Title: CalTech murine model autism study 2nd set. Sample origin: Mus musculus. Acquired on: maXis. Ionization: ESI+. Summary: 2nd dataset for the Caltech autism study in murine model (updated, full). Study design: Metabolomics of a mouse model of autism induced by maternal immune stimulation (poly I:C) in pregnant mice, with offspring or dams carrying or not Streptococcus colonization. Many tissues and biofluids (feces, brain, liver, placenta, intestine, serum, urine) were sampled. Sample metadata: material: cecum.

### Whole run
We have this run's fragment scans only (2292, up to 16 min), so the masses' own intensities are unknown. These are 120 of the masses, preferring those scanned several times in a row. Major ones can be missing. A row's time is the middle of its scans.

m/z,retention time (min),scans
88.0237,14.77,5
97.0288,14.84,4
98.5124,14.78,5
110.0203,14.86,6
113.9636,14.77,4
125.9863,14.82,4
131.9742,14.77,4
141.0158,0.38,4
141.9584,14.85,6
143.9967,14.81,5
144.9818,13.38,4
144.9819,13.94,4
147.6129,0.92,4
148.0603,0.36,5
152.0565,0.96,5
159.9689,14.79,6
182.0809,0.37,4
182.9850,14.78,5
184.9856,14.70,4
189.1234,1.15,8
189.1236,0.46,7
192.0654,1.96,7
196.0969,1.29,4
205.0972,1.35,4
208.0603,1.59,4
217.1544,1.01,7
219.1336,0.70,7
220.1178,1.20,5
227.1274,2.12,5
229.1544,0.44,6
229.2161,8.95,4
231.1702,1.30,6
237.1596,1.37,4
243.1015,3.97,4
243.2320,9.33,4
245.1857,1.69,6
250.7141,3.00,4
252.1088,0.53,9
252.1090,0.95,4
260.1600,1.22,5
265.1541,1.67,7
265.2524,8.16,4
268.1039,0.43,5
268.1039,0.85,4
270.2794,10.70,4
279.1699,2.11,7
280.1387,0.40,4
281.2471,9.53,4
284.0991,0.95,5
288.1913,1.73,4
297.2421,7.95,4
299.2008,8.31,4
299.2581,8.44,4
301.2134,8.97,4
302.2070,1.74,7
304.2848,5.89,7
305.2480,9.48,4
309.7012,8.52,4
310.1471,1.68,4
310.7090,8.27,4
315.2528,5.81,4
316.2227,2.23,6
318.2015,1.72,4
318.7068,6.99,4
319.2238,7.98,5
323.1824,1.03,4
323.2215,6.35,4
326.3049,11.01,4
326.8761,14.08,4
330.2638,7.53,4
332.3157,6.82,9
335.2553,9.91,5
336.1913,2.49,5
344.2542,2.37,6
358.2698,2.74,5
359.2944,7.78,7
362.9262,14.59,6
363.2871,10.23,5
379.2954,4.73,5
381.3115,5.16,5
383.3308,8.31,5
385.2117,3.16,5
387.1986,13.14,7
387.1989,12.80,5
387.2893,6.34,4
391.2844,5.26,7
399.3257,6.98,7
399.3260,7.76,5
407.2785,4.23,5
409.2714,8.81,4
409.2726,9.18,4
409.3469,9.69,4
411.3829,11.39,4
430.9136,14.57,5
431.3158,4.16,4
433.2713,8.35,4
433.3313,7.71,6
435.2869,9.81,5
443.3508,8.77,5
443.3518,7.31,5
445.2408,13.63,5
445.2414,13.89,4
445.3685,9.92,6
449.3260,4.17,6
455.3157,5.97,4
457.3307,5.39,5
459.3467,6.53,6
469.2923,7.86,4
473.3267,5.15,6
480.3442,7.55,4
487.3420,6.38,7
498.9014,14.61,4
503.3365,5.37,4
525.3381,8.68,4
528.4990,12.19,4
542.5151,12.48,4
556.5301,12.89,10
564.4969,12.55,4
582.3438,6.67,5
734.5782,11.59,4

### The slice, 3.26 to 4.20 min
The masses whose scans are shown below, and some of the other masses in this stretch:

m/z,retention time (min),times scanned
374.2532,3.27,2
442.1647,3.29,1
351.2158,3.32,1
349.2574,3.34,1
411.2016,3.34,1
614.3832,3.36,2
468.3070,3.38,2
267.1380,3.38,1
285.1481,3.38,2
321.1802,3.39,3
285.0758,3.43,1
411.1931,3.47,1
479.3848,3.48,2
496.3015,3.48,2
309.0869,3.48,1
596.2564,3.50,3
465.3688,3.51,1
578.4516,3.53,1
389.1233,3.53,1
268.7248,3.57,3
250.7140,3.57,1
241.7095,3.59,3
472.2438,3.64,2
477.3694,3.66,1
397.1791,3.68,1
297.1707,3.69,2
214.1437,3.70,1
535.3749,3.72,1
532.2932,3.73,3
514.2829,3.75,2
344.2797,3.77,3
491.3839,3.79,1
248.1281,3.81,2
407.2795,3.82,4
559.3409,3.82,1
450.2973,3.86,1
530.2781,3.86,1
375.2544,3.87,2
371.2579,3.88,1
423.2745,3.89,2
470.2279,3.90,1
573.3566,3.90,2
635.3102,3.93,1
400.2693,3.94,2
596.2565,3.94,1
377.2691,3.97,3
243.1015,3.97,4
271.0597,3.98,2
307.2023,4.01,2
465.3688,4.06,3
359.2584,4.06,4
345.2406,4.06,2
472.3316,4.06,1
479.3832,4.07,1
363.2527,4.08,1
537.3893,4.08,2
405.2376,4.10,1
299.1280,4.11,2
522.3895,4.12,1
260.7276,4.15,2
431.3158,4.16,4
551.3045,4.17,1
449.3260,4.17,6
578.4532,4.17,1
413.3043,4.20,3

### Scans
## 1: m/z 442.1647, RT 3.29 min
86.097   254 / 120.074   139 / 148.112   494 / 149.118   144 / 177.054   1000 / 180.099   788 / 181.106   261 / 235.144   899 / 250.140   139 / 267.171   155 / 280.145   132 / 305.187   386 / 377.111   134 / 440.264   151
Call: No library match. No formula scored well. Fragments with one fitting formula: 148.112 C10H14N+, 86.097 C5H12N+. Possible markers: 86.097 (leucine or isoleucine immonium).

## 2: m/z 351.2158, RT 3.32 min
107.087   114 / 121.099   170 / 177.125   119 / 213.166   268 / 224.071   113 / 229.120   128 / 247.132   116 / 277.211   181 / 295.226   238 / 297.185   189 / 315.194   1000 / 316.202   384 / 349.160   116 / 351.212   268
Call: Ion formula C20H31O5+; adduct and structure open. Estimated probability 0.91.
Possible structures for C20H30O5 [M+H]+ (probability): uprolide D, C=C1CCCC(C)C(O)C2OC(=O)C(=C)C2CC(O)C2(C)CCC1O2 0.10; C=C1CCC2C(C)(CO)C(O)CCC2(C)C1CCC1=C(O)COC1=O 0.03; other 0.87
Fragment ions: m/z 316.202 C20H28O3+•; m/z 315.194 C20H27O3+ loss of 2 H2O; m/z 297.185 C20H25O2+ loss of 3 H2O; m/z 295.226 C18H31O3+ loss of C2O2; m/z 247.132 C15H19O3+ loss of C5H12O2; m/z 107.087 C8H11+

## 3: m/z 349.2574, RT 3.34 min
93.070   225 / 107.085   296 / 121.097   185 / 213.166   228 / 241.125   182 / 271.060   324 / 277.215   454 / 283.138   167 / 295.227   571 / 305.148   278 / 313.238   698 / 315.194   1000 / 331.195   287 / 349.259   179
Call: Ion formula probably C18H37O6+. A better scan would help confirm this. Some main peaks are unassigned, so the spectrum may be mixed.

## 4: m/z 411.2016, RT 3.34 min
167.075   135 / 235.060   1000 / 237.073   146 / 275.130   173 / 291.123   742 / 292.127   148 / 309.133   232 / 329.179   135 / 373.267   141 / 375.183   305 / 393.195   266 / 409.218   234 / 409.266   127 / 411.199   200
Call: Ion formula probably C21H31O8+. Estimated probability 0.77.
Fragment ions: m/z 411.199 C21H31O8+ (precursor); m/z 375.183 C21H27O6+ loss of 2 H2O; m/z 309.133 C16H21O6+ loss of C5H10O2; m/z 291.123 C16H19O5+ loss of C5H12O3; m/z 275.130 C16H19O4+ loss of C5H12O4; m/z 235.060 C12H11O5+ loss of C9H20O3

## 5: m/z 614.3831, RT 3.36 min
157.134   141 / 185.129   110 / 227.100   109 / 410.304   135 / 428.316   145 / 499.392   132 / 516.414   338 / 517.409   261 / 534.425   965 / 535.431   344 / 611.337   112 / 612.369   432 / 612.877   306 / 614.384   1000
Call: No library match. No formula scored well. Losses from the precursor: SO3 to 534.425.

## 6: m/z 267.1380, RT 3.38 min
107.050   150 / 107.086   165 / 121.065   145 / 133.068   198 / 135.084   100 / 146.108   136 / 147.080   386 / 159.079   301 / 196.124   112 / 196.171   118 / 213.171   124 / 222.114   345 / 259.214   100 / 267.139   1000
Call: Ion C18H19O2+, likely [M+H]+ of C18H18O2; structure open.

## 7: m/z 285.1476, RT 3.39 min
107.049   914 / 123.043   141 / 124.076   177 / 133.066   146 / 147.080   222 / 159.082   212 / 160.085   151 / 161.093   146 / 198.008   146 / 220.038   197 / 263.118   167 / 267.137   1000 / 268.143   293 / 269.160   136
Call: Ion formula C18H21O3+; adduct and structure open.

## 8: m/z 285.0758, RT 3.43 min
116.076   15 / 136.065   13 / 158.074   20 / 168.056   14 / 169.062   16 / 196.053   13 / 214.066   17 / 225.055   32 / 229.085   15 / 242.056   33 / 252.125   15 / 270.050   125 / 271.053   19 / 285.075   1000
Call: Ion formula C16H13O5+; adduct and structure open. Estimated probability 1.00.
Fragment ions: m/z 285.075 C16H13O5+ (precursor); m/z 270.050 C15H10O5+•; m/z 242.056 C14H10O4+•; m/z 229.085 C14H13O3+ loss of C2O2; m/z 225.055 C14H9O3+ loss of C2H4O2; m/z 196.053 C13H8O2+•; m/z 168.056 C12H8O+•; m/z 158.074 C11H10O+•

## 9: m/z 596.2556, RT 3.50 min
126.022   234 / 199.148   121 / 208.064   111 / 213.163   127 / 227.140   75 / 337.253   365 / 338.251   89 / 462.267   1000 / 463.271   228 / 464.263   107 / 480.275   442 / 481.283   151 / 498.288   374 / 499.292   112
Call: [M+H]+ of C26H45NO10S2; a weak lead is 3-Sulfocholyltaurine, CC(CCC(=O)NCCS(=O)(=O)O)C1CCC2C3C(O)CC4CC(OS(=O)(=O)O)CCC4(C)C3CC(O)C12C or something close to it. Estimated probability 0.52. Likely class: Steroids and steroid derivatives.
Possible structures for C26H45NO10S2 [M+H]+ (probability): 3-Sulfocholyltaurine, CC(CCC(=O)NCCS(=O)(=O)O)C1CCC2C3C(O)CC4CC(OS(=O)(=O)O)CCC4(C)C3CC(O)C12C 0.17; CC(CCC(=O)NCCS(=O)(=O)O)C1CCC2C3C(OS(=O)(=O)O)CC4CC(O)CCC4(C)C3CC(O)C12C 0.07; CC(CCC(=O)NCCS(=O)(=O)O)C1CCC2C3C(OS(=O)(=O)O)C(O)C4CC(O)CCC4(C)C3CCC12C 0.03; other 0.73
Fragment ions: m/z 498.288 C26H44NO6S+ loss of H2O4S; m/z 464.263 C25H38NO7+; m/z 337.253 C24H33O+; m/z 213.163 C16H21+; m/z 208.064 C7H14NO4S+; m/z 199.148 C15H19+; m/z 126.022 C2H8NO3S+

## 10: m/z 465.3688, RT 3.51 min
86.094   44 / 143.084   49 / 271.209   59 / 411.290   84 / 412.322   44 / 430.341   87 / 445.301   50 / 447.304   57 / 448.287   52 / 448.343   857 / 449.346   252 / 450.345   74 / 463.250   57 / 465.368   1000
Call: Ion formula probably C27H49N2O4+. Estimated probability 0.60.
Fragment ions: m/z 465.368 C27H49N2O4+ (precursor); m/z 448.343 C27H46NO4+ loss of NH3; m/z 412.322 C27H42NO2+ loss of 2 H2O + NH3

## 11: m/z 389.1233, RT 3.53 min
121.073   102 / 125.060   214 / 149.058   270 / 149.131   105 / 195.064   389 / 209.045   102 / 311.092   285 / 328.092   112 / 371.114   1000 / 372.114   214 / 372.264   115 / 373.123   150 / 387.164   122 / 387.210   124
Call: Ion formula probably C20H21O8+. Estimated probability 0.83.
Fragment ions: m/z 371.114 C20H19O7+ loss of H2O; m/z 328.092 C18H16O6+•; m/z 311.092 C18H15O5+ loss of C2H6O3; m/z 209.045 C10H9O5+ loss of C10H12O3; m/z 195.064 C10H11O4+ loss of C10H10O4; m/z 125.060 C7H9O2+

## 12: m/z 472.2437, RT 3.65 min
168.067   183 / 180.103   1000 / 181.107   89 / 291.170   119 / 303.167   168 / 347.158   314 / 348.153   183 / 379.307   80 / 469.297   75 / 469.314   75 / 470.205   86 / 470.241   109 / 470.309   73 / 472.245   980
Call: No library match. No formula scored well.

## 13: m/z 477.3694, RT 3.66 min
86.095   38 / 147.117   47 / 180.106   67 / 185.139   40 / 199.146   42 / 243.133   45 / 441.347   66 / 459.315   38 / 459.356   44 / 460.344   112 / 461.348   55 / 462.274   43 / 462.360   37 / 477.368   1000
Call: Ion formula probably C28H49N2O4+.

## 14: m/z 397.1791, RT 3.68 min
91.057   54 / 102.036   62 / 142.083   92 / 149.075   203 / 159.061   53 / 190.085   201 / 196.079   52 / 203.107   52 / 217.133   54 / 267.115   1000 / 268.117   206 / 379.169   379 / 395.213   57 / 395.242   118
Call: Ion C19H29N2O5S+, likely [M+H]+ of C19H28N2O5S; structure open. Estimated probability 0.93.
Possible structures for C19H28N2O5S [M+H]+ (probability): CC(C)(CO)C(O)C(=O)NCCC(=O)NCCSC(=O)Cc1ccccc1 (in silico) 0.22; other 0.78
Fragment ions: m/z 379.169 C19H27N2O4S+ loss of H2O; m/z 267.115 C13H19N2O2S+ loss of C6H10O3; m/z 217.133 C13H17N2O+ loss of C6H12O4S; m/z 203.107 C13H15O2+ loss of C6H14N2O3S; m/z 196.079 C10H14NOS+; m/z 190.085 C11H12NO2+; m/z 149.075 C5H13N2OS+; m/z 102.036 C4H8NS+; m/z 91.057 C4H11S+

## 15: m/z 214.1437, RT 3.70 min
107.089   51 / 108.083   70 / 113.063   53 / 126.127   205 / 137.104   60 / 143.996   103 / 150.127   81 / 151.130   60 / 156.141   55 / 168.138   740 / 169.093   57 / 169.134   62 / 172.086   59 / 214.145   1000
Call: Ion C11H20NO3+, likely [M+H]+ of C11H19NO3; structure open. Estimated probability 0.85. Likely class: Carboxylic acids and derivatives.
Fragment ions: m/z 214.145 C11H20NO3+ (precursor); m/z 168.138 C10H18NO+ loss of CH2O2; m/z 150.127 C10H16N+ loss of CH2O2 + H2O; m/z 126.127 C8H16N+ loss of C3H4O3

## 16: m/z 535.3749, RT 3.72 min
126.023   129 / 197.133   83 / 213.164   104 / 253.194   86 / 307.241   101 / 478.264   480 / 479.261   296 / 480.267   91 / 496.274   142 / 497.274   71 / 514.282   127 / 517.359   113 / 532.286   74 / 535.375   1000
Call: Ion formula C30H51N2O6+; adduct and structure open. A better scan would help confirm this.

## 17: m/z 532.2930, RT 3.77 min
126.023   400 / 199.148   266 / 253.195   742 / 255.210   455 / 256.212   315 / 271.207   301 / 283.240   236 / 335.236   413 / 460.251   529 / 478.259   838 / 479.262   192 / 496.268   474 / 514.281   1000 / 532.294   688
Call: Ion C26H46NO8S+, likely [M+H]+ of C26H45NO8S; structure open. Estimated probability 0.96. Likely class: Steroids and steroid derivatives.
Fragment ions: m/z 532.294 C26H46NO8S+ (precursor); m/z 514.281 C26H44NO7S+ loss of H2O; m/z 460.251 C26H38NO4S+; m/z 335.236 C24H31O+; m/z 283.240 C21H31+; m/z 271.207 C19H27O+; m/z 255.210 C19H27+; m/z 253.195 C19H25+; m/z 199.148 C15H19+; m/z 126.023 C2H8NO3S+

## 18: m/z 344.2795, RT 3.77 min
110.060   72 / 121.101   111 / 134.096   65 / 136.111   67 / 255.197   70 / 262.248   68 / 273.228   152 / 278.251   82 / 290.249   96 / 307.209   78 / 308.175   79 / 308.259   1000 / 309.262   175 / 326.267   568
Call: Ion formula C19H38NO4+; adduct and structure open. Estimated probability 0.98.
Fragment ions: m/z 326.267 C19H36NO3+ loss of H2O; m/z 308.259 C19H34NO2+ loss of 2 H2O; m/z 290.249 C19H32NO+ loss of 3 H2O; m/z 255.197 C15H27O3+ loss of C4H11NO; m/z 136.111 C9H14N+; m/z 134.096 C9H12N+; m/z 121.101 C9H13+; m/z 110.060 C6H8NO+

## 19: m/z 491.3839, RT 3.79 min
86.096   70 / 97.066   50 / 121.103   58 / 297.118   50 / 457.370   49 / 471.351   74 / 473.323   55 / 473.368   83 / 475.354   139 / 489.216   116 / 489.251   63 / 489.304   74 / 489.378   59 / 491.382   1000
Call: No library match. No formula scored well. Fragments with one fitting formula: 86.096 C5H12N+. Possible markers: 86.096 (leucine or isoleucine immonium).

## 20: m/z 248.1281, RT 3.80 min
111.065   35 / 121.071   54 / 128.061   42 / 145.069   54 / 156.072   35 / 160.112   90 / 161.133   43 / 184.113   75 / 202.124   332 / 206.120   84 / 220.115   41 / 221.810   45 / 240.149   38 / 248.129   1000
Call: Ion C14H18NO3+, likely [M+H]+ of C14H17NO3; structure open. Estimated probability 0.85.
Fragment ions: m/z 248.129 C14H18NO3+ (precursor); m/z 202.124 C13H16NO+ loss of CH2O2; m/z 184.113 C13H14N+ loss of CH2O2 + H2O; m/z 161.133 C12H17+ loss of C2HNO3; m/z 160.112 C11H14N+ loss of C3H4O3; m/z 128.061 C10H8+•

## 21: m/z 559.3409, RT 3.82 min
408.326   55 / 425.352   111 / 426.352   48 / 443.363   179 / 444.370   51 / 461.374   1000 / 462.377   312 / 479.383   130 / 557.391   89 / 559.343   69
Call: Ion C28H51N2O7S+, likely [M+H]+ of C28H50N2O7S; structure open. Estimated probability 0.92. Likely class: Steroids and steroid derivatives.
Possible structures for C28H50N2O7S [M+H]+ (probability): CC(CCC(=O)NCCCCN)C1CCC2C3C(O)CC4CC(OS(=O)(=O)O)CCC4(C)C3CC(O)C12C (in silico) 0.17; CC(CCC(=O)NCCCCN)C1CCC2C3C(O)CC4CC(O)CCC4(C)C3CC(OS(=O)(=O)O)C12C (in silico) 0.04; CC(CCC(=O)NCCCCN)C1CCC2C3C(OS(=O)(=O)O)CC4CC(O)CCC4(C)C3CC(O)C12C (in silico) 0.03; other 0.76
Fragment ions: m/z 559.343 C28H51N2O7S+ (precursor); m/z 479.383 C28H51N2O4+ loss of SO3; m/z 461.374 C28H49N2O3+ loss of H2O4S; m/z 443.363 C25H51N2O2S+ loss of C3O5

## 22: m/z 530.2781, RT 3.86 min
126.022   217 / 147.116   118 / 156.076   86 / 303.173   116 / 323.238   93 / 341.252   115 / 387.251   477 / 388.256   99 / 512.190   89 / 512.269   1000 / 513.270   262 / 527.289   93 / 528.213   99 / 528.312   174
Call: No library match. No formula scored well. Losses from the precursor: H2O to 512.269.

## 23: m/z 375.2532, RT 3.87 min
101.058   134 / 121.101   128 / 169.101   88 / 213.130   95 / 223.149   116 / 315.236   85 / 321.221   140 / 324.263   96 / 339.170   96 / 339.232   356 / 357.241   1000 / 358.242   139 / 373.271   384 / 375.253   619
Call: Ion formula C23H35O4+; adduct and structure open. Estimated probability 0.98.
Fragment ions: m/z 375.253 C23H35O4+ (precursor); m/z 357.241 C23H33O3+ loss of H2O; m/z 339.232 C23H31O2+ loss of 2 H2O; m/z 321.221 C23H29O+ loss of 3 H2O; m/z 169.101 C13H13+; m/z 121.101 C9H13+

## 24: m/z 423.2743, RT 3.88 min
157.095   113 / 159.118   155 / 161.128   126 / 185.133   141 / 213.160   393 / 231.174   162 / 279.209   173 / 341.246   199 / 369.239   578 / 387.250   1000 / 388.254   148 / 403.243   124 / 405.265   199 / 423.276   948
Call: Ion C24H39O6+, likely [M+H]+ of C24H38O6; structure open. Estimated probability 0.74. Likely class: Steroids and steroid derivatives.
Fragment ions: m/z 423.276 C24H39O6+ (precursor); m/z 405.265 C24H37O5+ loss of H2O; m/z 387.250 C24H35O4+ loss of 2 H2O; m/z 341.246 C23H33O2+; m/z 231.174 C16H23O+ loss of C8H16O5; m/z 185.133 C14H17+; m/z 159.118 C12H15+

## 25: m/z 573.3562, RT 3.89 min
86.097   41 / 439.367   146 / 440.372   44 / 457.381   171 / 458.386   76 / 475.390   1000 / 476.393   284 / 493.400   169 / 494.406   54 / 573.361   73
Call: Ion C29H53N2O7S+, likely [M+H]+ of C29H52N2O7S; structure open. Estimated probability 0.95. Likely class: Steroids and steroid derivatives.
Possible structures for C29H52N2O7S [M+H]+ (probability): CC(CCC(=O)NCCCCCN)C1CCC2C3C(O)CC4CC(OS(=O)(=O)O)CCC4(C)C3CC(O)C12C (in silico) 0.17; CC(CCC(=O)NCCCCCN)C1CCC2C3C(O)CC4CC(O)CCC4(C)C3CC(OS(=O)(=O)O)C12C (in silico) 0.03; other 0.80
Fragment ions: m/z 573.361 C29H53N2O7S+ (precursor); m/z 493.400 C29H53N2O4+ loss of SO3; m/z 475.390 C29H51N2O3+ loss of H2O4S; m/z 457.381 C26H53N2O2S+ loss of C3O5; m/z 86.097 C5H12N+

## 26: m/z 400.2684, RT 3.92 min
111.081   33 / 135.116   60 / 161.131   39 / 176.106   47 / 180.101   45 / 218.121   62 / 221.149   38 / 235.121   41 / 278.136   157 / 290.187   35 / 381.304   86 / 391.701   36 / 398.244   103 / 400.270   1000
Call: Ion formula probably C21H38NO6+. A better scan would help confirm this.

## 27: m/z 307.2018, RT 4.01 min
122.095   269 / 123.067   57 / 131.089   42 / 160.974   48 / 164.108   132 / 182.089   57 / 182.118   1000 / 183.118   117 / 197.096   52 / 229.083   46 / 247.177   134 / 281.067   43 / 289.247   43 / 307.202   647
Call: Ion C17H27N2O3+, likely [M+H]+ of C17H26N2O3; structure open. Estimated probability 0.75.
Fragment ions: m/z 307.202 C17H27N2O3+ (precursor); m/z 197.096 C14H13O+; m/z 182.118 C10H16NO2+ loss of C7H11NO; m/z 164.108 C10H14NO+ loss of C7H13NO2; m/z 122.095 C8H12N+ loss of C9H15NO3

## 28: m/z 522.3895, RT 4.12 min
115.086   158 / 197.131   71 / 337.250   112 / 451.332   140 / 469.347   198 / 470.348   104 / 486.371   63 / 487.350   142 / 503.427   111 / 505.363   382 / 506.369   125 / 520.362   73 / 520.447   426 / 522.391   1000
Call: Ion formula C29H52N3O5+; adduct and structure open. Estimated probability 1.00. Likely class: Steroids and steroid derivatives.
Fragment ions: m/z 522.391 C29H52N3O5+ (precursor); m/z 506.369 C29H50N2O5+•; m/z 505.363 C29H49N2O5+ loss of NH3; m/z 487.350 C29H47N2O4+ loss of H2O + NH3; m/z 486.371 C29H48N3O3+ loss of 2 H2O; m/z 470.348 C29H46N2O3+•; m/z 451.332 C29H43N2O2+; m/z 337.250 C19H33N2O3+ loss of C10H19NO2; m/z 197.131 C15H17+; m/z 115.086 C5H11N2O+

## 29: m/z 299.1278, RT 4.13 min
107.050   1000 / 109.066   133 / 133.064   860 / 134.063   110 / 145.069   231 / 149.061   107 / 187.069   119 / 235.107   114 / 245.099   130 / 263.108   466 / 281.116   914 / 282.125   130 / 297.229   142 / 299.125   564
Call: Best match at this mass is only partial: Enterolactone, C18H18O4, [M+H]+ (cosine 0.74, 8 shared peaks). No formula scored well. Losses from the precursor: H2O to 281.116, 2 H2O to 263.108. Fragments with one fitting formula: 107.050 C7H7O+.

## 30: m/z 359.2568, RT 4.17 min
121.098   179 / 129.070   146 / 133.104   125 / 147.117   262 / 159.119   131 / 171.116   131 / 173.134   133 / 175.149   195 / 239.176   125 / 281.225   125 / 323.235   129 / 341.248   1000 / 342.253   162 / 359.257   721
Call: Ion formula C23H35O3+; adduct and structure open. Estimated probability 0.90.
Fragment ions: m/z 359.257 C23H35O3+ (precursor); m/z 341.248 C23H33O2+ loss of H2O; m/z 323.235 C23H31O+ loss of 2 H2O; m/z 281.225 C21H29+ loss of C2H6O3; m/z 175.149 C13H19+ loss of C10H16O3; m/z 171.116 C13H15+ loss of C10H20O3; m/z 147.117 C11H15+; m/z 129.070 C10H9+

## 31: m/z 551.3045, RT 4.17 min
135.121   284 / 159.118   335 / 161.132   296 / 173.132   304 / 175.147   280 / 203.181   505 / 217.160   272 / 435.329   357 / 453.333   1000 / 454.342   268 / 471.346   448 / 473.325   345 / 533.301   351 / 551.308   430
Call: Ion C30H47O7S+, likely [M+H]+ of C30H46O7S; structure open. Estimated probability 0.80.
Fragment ions: m/z 551.308 C30H47O7S+ (precursor); m/z 473.325 C29H45O5+ loss of CH2O2S; m/z 471.346 C30H47O4+ loss of SO3; m/z 454.342 C30H46O3+•; m/z 435.329 C27H47O2S+ loss of C3O5; m/z 217.160 C15H21O+; m/z 203.181 C15H23+; m/z 175.147 C13H19+; m/z 173.132 C13H17+; m/z 161.132 C12H17+; m/z 159.118 C12H15+

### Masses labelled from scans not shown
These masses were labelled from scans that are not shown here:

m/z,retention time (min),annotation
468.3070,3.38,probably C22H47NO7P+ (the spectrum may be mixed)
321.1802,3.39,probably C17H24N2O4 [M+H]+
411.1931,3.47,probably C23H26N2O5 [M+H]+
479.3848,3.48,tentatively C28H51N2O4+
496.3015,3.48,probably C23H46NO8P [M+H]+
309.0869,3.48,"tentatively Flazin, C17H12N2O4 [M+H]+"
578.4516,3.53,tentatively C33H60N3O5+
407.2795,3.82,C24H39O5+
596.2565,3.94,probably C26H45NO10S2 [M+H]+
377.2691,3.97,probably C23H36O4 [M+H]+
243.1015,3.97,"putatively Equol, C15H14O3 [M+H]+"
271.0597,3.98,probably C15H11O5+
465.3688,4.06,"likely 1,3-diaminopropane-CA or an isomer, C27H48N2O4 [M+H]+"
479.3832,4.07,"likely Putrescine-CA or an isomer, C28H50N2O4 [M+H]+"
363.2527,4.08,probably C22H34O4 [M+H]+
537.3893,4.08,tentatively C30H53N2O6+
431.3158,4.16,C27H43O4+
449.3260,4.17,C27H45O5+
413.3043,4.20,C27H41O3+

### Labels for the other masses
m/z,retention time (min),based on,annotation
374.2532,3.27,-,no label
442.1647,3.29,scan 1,no label
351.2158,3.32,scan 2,C20H31O5+
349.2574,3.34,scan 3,tentatively C18H37O6+ (the spectrum may be mixed)
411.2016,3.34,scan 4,tentatively C21H31O8+
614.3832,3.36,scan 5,no label
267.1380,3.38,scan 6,probably C18H18O2 [M+H]+
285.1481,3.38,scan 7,probably C18H21O3+
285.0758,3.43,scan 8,C16H13O5+
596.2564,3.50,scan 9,"tentatively 3-Sulfocholyltaurine or an isomer, C26H45NO10S2 [M+H]+"
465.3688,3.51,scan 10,tentatively C27H49N2O4+
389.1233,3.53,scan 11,tentatively C20H21O8+
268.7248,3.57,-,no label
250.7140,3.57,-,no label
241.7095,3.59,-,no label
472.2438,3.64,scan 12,no label
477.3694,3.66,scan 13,tentatively C28H49N2O4+
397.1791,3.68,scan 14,probably C19H28N2O5S [M+H]+
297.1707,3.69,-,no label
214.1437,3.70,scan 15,probably C11H19NO3 [M+H]+
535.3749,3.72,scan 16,probably C30H51N2O6+
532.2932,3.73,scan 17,probably C26H45NO8S [M+H]+
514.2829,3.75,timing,probably [M+H-H2O]+ of the molecule that gives 532.2932 (C26H45NO8S)
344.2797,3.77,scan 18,C19H38NO4+
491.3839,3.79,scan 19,no label
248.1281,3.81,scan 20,probably C14H17NO3 [M+H]+
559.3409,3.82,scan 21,probably C28H50N2O7S [M+H]+
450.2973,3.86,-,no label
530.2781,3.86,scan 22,no label
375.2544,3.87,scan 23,C23H35O4+
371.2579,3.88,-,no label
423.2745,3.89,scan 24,probably C24H38O6 [M+H]+
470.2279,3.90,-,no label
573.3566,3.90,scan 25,probably C29H52N2O7S [M+H]+
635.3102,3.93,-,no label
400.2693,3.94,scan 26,tentatively C21H38NO6+
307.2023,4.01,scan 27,probably C17H26N2O3 [M+H]+
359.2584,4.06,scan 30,C23H35O3+
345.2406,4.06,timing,probably [M+H-H2O]+ of the molecule that gives 363.2527 (C22H34O4)
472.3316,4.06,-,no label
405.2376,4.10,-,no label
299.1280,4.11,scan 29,no label
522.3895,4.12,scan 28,C29H52N3O5+
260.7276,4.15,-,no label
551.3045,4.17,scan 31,probably C30H46O7S [M+H]+
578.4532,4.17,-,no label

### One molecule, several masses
- At 3.73 min, 2 masses probably come from one molecule, C26H45NO8S: 532.2932 [M+H]+ and 514.2829 [M+H-H2O]+.
- At 4.08 min, 2 masses probably come from one molecule, C22H34O4: 363.2527 [M+H]+ and 345.2406 [M+H-H2O]+.